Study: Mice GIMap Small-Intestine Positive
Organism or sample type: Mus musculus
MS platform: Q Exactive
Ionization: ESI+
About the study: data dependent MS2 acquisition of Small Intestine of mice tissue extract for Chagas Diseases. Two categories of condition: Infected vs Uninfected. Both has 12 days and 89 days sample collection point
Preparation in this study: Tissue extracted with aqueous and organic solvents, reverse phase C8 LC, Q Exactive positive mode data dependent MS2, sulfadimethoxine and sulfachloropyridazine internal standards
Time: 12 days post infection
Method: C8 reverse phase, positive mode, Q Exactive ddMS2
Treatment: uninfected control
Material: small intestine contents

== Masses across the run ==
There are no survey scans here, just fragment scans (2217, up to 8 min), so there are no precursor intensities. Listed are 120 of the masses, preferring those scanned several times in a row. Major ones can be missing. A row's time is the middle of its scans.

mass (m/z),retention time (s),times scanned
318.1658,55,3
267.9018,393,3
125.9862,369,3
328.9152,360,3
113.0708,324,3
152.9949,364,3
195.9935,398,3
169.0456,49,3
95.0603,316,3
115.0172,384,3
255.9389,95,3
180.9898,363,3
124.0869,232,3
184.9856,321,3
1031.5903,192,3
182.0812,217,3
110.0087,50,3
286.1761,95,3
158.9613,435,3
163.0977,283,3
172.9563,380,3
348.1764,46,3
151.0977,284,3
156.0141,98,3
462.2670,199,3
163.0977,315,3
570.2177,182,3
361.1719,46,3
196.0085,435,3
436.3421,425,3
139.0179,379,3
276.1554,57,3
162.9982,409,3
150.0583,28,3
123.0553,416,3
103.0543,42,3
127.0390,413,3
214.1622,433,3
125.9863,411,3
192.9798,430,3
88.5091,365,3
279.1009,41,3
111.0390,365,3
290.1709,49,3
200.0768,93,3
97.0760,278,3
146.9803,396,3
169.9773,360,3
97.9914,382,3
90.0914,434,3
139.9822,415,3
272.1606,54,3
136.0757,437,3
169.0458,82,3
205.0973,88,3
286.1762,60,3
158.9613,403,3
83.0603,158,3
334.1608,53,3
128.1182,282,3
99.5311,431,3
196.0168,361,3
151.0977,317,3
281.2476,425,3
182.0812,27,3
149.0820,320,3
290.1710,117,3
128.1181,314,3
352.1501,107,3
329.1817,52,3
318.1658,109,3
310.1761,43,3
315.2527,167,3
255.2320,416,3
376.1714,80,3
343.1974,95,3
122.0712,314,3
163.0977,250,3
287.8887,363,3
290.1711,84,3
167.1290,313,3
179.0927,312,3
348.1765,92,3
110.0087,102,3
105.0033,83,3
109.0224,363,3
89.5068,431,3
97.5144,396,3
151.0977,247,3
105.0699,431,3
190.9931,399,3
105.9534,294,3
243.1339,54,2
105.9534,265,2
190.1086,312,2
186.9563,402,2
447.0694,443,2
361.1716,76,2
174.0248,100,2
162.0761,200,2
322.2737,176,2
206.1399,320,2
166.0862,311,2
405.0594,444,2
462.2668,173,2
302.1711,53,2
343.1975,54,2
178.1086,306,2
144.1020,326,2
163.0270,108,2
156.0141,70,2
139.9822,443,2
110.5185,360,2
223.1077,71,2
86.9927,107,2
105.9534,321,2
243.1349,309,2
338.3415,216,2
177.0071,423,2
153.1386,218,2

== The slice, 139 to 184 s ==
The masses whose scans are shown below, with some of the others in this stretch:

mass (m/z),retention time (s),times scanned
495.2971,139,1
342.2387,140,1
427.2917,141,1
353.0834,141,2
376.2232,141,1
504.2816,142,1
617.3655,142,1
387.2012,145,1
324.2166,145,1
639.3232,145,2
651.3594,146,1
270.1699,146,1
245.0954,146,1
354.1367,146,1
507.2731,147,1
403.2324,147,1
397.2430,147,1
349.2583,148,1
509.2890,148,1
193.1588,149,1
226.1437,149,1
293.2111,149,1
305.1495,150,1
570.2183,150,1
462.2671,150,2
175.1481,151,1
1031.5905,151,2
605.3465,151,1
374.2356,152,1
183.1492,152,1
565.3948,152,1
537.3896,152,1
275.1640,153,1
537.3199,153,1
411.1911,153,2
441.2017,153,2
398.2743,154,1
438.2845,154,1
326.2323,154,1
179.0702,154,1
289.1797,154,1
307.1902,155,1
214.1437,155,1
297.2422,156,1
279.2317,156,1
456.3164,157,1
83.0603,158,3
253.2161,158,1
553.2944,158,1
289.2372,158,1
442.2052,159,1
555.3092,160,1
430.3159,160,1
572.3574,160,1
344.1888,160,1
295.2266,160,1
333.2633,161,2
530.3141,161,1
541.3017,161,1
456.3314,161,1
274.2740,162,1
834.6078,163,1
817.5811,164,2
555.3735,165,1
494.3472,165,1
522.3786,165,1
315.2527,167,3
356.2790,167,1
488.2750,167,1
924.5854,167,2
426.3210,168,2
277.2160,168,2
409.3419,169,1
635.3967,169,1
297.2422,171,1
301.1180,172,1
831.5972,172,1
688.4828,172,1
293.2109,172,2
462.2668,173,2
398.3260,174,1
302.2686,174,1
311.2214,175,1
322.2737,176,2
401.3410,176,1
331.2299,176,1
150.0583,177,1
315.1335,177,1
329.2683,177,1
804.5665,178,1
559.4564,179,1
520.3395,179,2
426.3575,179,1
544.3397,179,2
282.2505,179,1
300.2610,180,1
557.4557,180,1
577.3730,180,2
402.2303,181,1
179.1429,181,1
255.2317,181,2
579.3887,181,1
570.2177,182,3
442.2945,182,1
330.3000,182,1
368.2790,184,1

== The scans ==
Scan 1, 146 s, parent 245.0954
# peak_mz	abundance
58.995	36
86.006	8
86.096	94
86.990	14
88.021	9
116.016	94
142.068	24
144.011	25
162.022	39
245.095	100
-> Ion formula probably C10H17N2O3S+. Class: Carboxylic acids and derivatives.
Chance of each structure for C10H18N2O4S [M+H-H2O]+: 0.12 CCCCC(=O)NC(CS)C(=O)NCC(=O)O (in silico); 0.88 none of these

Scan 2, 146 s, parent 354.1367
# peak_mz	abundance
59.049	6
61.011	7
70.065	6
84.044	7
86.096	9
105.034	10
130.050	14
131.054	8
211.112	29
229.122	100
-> Formula only (level 4): C17H23NO5S, [M+H]+.

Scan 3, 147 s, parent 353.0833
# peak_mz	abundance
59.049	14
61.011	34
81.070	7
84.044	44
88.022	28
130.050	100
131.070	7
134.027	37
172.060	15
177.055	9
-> C12H21N2O6S2+; most likely C12H20N2O6S2 as [M+H]+. No structure assigned. Class: Carboxylic acids and derivatives.
Chance of each structure for C12H20N2O6S2 [M+H]+: 0.17 CSCSCC(NC(=O)CCC(NC(C)=O)C(=O)O)C(=O)O (in silico); 0.83 none of these

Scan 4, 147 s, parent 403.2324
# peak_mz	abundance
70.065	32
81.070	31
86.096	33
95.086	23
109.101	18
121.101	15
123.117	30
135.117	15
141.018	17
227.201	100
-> Precursor loses C6H8O6 to 227.201. Low-mass fragments fit 123.117 C9H15+, 95.086 C7H11+, 86.096 C5H12N+, 81.070 C6H9+, 70.065 C4H8N+. Commonly read as 86.096 (leucine or isoleucine immonium), 70.065 (proline immonium), though other structures fit. No confident formula. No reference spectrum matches.

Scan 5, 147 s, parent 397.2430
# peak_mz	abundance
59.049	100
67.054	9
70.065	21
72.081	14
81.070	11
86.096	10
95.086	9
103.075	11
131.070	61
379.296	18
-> Low-mass fragments fit 131.070 C6H11O3+, 81.070 C6H9+, 72.081 C4H10N+, 70.065 C4H8N+, 59.049 C3H7O+. Commonly read as 70.065 (proline immonium), though other structures fit. No confident formula. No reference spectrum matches.

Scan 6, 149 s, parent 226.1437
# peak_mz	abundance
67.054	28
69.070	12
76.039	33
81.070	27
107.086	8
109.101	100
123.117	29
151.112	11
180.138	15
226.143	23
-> Composition C12H20NO3+; not identified further. Class: Carboxylic acids and derivatives.

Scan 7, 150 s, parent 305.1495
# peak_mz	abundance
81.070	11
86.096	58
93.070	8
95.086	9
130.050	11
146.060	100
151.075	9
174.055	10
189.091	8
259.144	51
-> C16H21N2O4+; most likely C16H20N2O4 as [M+H]+. No structure assigned. Class: Carboxylic acids and derivatives.
Chance of each structure for C16H20N2O4 [M+H]+: 0.12 CCC(C)C(NC(=O)CC1C(=O)Nc2ccccc21)C(=O)O (in silico); 0.88 none of these

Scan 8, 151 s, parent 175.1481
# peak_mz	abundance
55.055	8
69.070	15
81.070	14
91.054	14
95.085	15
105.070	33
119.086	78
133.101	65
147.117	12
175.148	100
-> Composition C13H19+; not identified further.
Chance of each structure for C13H20O [M+H-H2O]+: 0.12 2,5,5-trimethyl-1,3,6,7-tetrahydronaphthalen-2-ol, CC1(O)CC=C2C(=CCCC2(C)C)C1; 0.03 CC1=CC2=CC(O)CC(C)(C)C2CC1 (in silico); 0.85 none of these

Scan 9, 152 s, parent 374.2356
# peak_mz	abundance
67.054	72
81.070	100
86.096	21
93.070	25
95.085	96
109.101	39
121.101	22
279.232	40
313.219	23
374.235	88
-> Best formula C19H35NO4S as [M+H]+; not identified further.

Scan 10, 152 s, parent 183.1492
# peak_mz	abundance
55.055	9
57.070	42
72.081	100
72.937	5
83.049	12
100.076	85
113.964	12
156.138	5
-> Composition C10H19N2O+; not identified further.

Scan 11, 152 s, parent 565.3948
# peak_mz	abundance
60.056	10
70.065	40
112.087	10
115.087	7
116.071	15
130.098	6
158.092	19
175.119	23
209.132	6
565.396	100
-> Level 2: Arg-CA | C30H52N4O6 | [M+H]+ | CC(CCC(=O)NC(CCCN=C(N)N)C(=O)O)C1CCC2C3C(O)CC4CC(O)CCC4(C)C3CC(O)C12C

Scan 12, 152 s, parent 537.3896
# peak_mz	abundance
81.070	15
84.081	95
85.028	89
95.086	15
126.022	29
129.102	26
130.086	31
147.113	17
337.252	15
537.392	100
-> Tentative: Lys-CA (C30H52N2O6, [M+H]+), CC(CCC(=O)NC(CCCCN)C(=O)O)C1CCC2C3C(O)CC4CC(O)CCC4(C)C3CC(O)C12C, or a close isomer.

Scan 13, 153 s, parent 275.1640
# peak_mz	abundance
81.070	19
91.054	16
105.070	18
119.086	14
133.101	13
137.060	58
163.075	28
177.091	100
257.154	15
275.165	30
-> Composition C17H23O3+; not identified further.
Chance of each structure for C17H22O3 [M+H]+: 0.11 CC(C=O)=CCCC1(C)CCc2cc(O)cc(C)c2O1 (in silico); 0.89 none of these

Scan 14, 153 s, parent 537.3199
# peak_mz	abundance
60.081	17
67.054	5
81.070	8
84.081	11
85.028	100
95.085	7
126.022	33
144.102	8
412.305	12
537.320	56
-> C25H49N2O8S+; most likely C25H48N2O8S as [M+H]+. No structure assigned. Class: Fatty Acyls.
Chance of each structure for C25H48N2O8S [M+H]+: 0.21 C[N+](C)(C)CC(CC(=O)[O-])OC(=O)CCCCCCCCCCCCCCC(=O)NCCS(=O)(=O)O (in silico); 0.79 none of these

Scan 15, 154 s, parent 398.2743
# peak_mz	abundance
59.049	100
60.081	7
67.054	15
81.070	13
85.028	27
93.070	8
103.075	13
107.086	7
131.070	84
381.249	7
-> C18H40NO8+; most likely C18H36O8 as [M+NH4]+. No structure assigned. Class: Organooxygen compounds.
Chance of each structure for C18H36O8 [M+NH4]+: 0.20 CC(O)COC(C)COC(C)COC(C)COC(C)COC(C)C(=O)O (in silico); 0.03 CC(O)COC(C)COC(C)COC(C)C(=O)OC(C)COC(C)CO; 0.77 none of these

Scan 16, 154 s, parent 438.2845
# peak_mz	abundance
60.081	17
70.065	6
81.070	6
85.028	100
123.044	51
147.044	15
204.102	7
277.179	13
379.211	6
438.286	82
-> acylcarnitine; CAR 17:4;O2; C24H39NO6; [M+H]+. The places of the oxygens and of any double bond are not determined.

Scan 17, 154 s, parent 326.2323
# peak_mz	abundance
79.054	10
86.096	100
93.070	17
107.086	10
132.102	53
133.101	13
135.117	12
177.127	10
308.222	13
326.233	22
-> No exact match. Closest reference: JA-L-Ile, CCC=CCC1C(=O)CCC1CC(=O)NC(C(=O)O)C(C)CC ([M+H]+ 324.2169), shifted by +2.0157 (+H2). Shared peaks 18, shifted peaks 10. Ion C18H32NO4+, neutral C18H31NO4. The formula is firmer than the structure.

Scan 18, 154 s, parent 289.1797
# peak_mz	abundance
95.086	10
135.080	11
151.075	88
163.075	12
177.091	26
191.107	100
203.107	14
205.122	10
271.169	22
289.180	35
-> Composition C18H25O3+; not identified further.

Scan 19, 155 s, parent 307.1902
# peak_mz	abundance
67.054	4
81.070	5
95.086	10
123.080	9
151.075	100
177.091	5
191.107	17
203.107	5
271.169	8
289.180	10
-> Composition C18H27O4+; not identified further.

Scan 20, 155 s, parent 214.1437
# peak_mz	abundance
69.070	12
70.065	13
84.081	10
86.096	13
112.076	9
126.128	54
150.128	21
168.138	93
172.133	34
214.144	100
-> C11H20NO3+; most likely C11H19NO3 as [M+H]+. No structure assigned. Class: Carboxylic acids and derivatives.
Chance of each structure for C11H19NO3 [M+H]+: 0.30 4-methyl-2-[[(Z)-4-oxopent-2-en-2-yl]amino]pentanoic acid, CC(=O)C=C(C)NC(CC(C)C)C(=O)O; 0.03 CCC(C)C(NC(C)=CC(C)=O)C(=O)O (in silico); 0.67 none of these

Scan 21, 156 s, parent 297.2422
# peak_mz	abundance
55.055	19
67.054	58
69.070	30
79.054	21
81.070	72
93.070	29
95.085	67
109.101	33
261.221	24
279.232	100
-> Composition C18H33O3+; not identified further.

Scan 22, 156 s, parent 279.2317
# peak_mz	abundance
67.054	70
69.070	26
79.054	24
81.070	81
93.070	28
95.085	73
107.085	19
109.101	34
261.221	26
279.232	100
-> Composition C18H31O2+; not identified further. Class: Fatty Acyls.

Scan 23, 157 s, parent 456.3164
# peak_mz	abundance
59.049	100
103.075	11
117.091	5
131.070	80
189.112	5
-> C21H46NO9+; most likely C21H42O9 as [M+NH4]+. No structure assigned. Class: Organooxygen compounds.
Chance of each structure for C21H42O9 [M+NH4]+: 0.15 CC(O)COC(C)COC(C)COC(C)COC(C)COC(C)COC(C)C(=O)O (in silico); 0.05 CC(O)COC(C)COC(C)COC(C)COC(C)COC(C)COCCC(=O)O; 0.80 none of these

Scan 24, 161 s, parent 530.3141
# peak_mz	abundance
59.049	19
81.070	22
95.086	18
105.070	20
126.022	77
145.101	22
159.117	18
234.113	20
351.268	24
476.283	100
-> C27H48NO7S+; most likely C27H47NO7S as [M+H]+. No structure assigned. Class: Steroids and steroid derivatives.
Chance of each structure for C27H47NO7S [M+H]+: 0.15 CC(CCCC(=O)NCCS(=O)(=O)O)C1CCC2C3C(O)CC4CC(O)CCC4(C)C3CC(O)C12C (in silico); 0.03 CCC12C(O)CC3C(C(O)CC4CC(O)CCC43C)C1CCC2C(C)CCC(=O)NCCS(=O)(=O)O; 0.82 none of these

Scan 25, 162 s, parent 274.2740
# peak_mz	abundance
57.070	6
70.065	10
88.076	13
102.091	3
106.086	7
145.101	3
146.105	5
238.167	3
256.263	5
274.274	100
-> Composition C16H36NO2+; not identified further.

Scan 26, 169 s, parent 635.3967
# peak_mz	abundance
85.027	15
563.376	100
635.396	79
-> C30H60NaO12+; most likely C30H60O12 as [M+Na]+. No structure assigned. Another ion of the same compound would help confirm this.

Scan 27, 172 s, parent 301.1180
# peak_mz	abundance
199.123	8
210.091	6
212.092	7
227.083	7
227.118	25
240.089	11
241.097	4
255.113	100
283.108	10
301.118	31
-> C16H17N2O4+; most likely C16H16N2O4 as [M+H]+. No structure assigned.

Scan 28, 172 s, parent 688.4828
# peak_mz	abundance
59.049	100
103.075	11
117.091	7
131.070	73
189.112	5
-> C33H70NO13+; most likely C33H66O13 as [M+NH4]+. No structure assigned. Class: Organooxygen compounds.
Chance of each structure for C33H66O13 [M+NH4]+: 0.10 CC(O)COC(C)COC(C)COC(C)COC(C)COC(C)COC(C)COC(C)COC(C)COC(C)COC(C)C(=O)O (in silico); 0.08 CC(O)COC(C)COC(C)COC(C)COC(C)COC(C)COC(C)COC(C)COC(C)COC(C)COCCC(=O)O; 0.82 none of these

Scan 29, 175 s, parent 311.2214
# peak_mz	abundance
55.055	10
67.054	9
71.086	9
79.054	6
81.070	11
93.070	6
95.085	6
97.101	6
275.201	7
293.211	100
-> Composition C18H31O4+; not identified further.

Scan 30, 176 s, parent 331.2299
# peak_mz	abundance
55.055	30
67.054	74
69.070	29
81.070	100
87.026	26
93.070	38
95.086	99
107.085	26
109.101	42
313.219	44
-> Precursor loses H2O to 313.219. Low-mass fragments fit 109.101 C8H13+, 95.086 C7H11+, 93.070 C7H9+, 81.070 C6H9+, 67.054 C5H7+. Formula candidates: C18H35O3S+ 0.70. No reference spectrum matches.

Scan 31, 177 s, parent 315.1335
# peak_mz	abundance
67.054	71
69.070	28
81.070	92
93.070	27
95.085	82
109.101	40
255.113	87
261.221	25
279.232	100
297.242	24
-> Precursor loses C2H4O2 to 255.113. C17H19N2O4+; most likely C17H18N2O4 as [M+H]+. No structure assigned.
Chance of each structure for C17H18N2O4 [M+H]+: 0.11 DMCM, CCc1c(C(=O)OC)ncc2[nH]c3cc(OC)c(OC)cc3c12; 0.04 COCC(=O)N1CCCc2ccc(NC(=O)c3ccco3)cc21; 0.85 none of these

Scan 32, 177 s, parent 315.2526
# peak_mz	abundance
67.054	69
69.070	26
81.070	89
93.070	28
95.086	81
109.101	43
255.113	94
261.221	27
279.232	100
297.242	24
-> Composition C18H35O4+; not identified further. Class: Fatty Acyls.

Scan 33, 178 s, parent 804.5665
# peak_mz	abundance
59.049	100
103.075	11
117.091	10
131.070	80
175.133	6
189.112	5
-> Ion formula probably C39H82NO15+.
Chance of each structure for C39H78O15 [M+NH4]+: 0.11 CC(O)COC(C)COC(C)COC(C)COC(C)COC(C)COC(C)COC(C)COC(C)COC(C)COC(C)COC(C)COC(C)C(=O)O (in silico); 0.06 CC(O)COC(C)COC(C)COC(C)COC(C)COC(C)COC(C)COC(C)COC(C)COC(C)COC(C)COC(C)COCCC(=O)O; 0.83 none of these

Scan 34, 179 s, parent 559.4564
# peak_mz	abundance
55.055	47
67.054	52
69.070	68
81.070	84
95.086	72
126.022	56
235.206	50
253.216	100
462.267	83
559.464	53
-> Low-mass fragments fit 95.086 C7H11+, 81.070 C6H9+, 69.070 C5H9+, 67.054 C5H7+, 55.055 C4H7+. No confident formula. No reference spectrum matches.

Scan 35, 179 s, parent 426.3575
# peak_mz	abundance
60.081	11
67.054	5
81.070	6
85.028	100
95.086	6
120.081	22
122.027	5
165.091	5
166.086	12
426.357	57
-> acylcarnitine; CAR 18:1; C25H47NO4; [M+H]+. The chain is known only by its carbons and double bonds.

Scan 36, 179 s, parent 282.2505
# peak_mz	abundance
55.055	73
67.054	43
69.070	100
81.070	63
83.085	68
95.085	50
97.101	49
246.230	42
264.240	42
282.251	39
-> Precursor loses H2O to 264.240, 2 H2O to 246.230. Low-mass fragments fit 81.070 C6H9+, 69.070 C5H9+, 67.054 C5H7+, 55.055 C4H7+. No confident formula. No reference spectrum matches.

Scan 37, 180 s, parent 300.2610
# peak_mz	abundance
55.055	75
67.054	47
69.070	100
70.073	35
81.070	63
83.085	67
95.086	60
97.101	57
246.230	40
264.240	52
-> Precursor loses 2 H2O to 264.240, 3 H2O to 246.230. C18H35O3+; most likely C18H34O3 as [M+H]+. No structure assigned. Class: Fatty Acyls. What was isolated is the M+1 isotope of that ion.

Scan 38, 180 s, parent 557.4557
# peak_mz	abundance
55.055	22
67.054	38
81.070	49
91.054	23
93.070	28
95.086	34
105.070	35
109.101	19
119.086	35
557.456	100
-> Formula only (level 4): ion C36H61O4+; adduct uncertain.

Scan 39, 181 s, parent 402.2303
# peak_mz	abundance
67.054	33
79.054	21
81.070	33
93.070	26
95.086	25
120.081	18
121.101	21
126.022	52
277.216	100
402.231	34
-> Tentatively the lipid FA 18:3;O amide of taurine (C20H35NO5S, [M+H]+).

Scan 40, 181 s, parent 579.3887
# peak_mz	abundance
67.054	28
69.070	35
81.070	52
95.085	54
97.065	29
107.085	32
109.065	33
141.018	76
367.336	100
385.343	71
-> Composition C33H55O8+; not identified further.

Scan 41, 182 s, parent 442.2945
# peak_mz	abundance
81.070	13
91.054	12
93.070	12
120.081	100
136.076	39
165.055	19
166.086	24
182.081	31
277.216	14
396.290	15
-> Precursor loses CH2O2 to 396.290. Ion formula probably C27H40NO4+. The call may need more than this one scan.
Chance of each structure for C27H43NO6 [M+H-2H2O]+: 0.10 CC(CCC(=O)NC(CO)C(=O)O)C1CCC2=C3CCC4CC(O)CCC4(C)C3CC(O)C21C (in silico); 0.90 none of these

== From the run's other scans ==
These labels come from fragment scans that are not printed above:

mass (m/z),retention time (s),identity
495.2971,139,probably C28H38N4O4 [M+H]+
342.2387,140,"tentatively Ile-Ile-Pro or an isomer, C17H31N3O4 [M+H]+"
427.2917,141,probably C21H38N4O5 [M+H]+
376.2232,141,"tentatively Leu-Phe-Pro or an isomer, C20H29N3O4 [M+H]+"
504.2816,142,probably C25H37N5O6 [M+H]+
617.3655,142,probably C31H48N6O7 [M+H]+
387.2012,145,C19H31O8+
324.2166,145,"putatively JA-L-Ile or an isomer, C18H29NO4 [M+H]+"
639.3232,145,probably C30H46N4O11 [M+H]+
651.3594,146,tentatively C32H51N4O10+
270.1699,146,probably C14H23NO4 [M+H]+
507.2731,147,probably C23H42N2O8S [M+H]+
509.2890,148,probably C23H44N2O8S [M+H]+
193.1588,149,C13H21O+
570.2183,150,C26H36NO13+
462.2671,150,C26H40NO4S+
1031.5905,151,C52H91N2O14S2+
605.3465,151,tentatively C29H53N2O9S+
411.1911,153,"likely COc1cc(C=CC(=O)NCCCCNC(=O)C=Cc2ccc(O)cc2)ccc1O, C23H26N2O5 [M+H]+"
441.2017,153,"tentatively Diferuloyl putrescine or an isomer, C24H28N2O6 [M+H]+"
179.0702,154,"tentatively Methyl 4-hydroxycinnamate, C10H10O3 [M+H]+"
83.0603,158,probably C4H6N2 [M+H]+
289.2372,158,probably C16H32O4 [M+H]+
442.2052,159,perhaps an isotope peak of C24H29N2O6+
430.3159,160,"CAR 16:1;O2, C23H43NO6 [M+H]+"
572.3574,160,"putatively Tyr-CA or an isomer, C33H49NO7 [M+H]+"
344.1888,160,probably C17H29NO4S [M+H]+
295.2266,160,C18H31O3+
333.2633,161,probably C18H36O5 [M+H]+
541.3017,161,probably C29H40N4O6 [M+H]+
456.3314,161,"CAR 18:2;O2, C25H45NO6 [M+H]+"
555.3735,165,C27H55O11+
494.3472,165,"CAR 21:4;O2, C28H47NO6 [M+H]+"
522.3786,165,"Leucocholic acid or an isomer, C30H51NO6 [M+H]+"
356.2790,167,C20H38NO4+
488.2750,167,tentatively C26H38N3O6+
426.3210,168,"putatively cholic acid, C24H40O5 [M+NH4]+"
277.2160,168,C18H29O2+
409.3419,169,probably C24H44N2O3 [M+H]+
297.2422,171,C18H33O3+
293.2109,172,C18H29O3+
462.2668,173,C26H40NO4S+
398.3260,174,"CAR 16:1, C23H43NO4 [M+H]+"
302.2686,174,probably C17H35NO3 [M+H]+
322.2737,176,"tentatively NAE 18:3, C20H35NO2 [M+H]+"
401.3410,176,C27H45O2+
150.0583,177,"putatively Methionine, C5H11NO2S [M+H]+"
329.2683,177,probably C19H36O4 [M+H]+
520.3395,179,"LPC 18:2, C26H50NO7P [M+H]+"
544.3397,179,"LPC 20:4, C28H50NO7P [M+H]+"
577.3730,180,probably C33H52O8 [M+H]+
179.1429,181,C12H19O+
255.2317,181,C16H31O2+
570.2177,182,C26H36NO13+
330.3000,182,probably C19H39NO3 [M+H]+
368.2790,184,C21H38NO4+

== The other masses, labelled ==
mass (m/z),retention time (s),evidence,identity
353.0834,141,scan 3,probably C12H20N2O6S2 [M+H]+
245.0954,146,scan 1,tentatively C10H17N2O3S+
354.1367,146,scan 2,probably C17H23NO5S [M+H]+
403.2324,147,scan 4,not assigned
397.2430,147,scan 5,not assigned
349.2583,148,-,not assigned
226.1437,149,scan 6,C12H20NO3+
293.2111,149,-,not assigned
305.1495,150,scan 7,probably C16H20N2O4 [M+H]+
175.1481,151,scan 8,C13H19+
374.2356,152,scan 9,probably C19H35NO4S [M+H]+
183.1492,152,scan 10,C10H19N2O+
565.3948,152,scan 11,"putatively Arg-CA, C30H52N4O6 [M+H]+"
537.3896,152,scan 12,"tentatively Lys-CA or an isomer, C30H52N2O6 [M+H]+"
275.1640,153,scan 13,C17H23O3+
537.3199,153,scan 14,probably C25H48N2O8S [M+H]+
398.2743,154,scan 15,probably C18H36O8 [M+NH4]+
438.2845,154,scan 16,"CAR 17:4;O2, C24H39NO6 [M+H]+"
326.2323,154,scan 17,probably C18H31NO4 [M+H]+
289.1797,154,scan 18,C18H25O3+
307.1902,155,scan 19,C18H27O4+
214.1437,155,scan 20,probably C11H19NO3 [M+H]+
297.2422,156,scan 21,C18H33O3+
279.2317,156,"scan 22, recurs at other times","C18H31O2+ (perhaps background, or a peak's tail)"
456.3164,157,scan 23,probably C21H42O9 [M+NH4]+
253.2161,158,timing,probably [M+H-2H2O]+ of the molecule that gives 289.2372 (C16H32O4)
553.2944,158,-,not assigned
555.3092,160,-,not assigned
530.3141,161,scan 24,probably C27H47NO7S [M+H]+
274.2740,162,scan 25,C16H36NO2+
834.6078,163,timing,probably [2M+NH4]+ of the molecule that gives 426.3210 (putatively cholic acid)
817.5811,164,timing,probably [2M+H]+ of the molecule that gives 426.3210 (putatively cholic acid)
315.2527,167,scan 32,C18H35O4+
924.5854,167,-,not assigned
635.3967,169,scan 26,probably C30H60O12 [M+Na]+
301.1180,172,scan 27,probably C16H16N2O4 [M+H]+
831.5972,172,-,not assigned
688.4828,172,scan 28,probably C33H66O13 [M+NH4]+
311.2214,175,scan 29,C18H31O4+
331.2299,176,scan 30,not assigned
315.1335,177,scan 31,probably C17H18N2O4 [M+H]+
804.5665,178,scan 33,tentatively C39H82NO15+
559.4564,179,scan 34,not assigned
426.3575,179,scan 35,"CAR 18:1, C25H47NO4 [M+H]+"
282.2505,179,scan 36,not assigned
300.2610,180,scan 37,perhaps an isotope peak of C18H35O3+
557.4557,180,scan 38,C36H61O4+
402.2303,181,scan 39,"tentatively FA 18:3;O amide of taurine, C20H35NO5S [M+H]+"
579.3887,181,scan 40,C33H55O8+
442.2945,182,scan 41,tentatively C27H40NO4+

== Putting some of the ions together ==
- At 158 s, 2 masses probably come from one molecule, C16H32O4: 289.2372 [M+H]+ and 253.2161 [M+H-2H2O]+.
- At 168 s, 3 masses probably come from one molecule, putatively cholic acid (C24H40O5): 426.3210 [M+NH4]+, 817.5811 [2M+H]+ and 834.6078 [2M+NH4]+.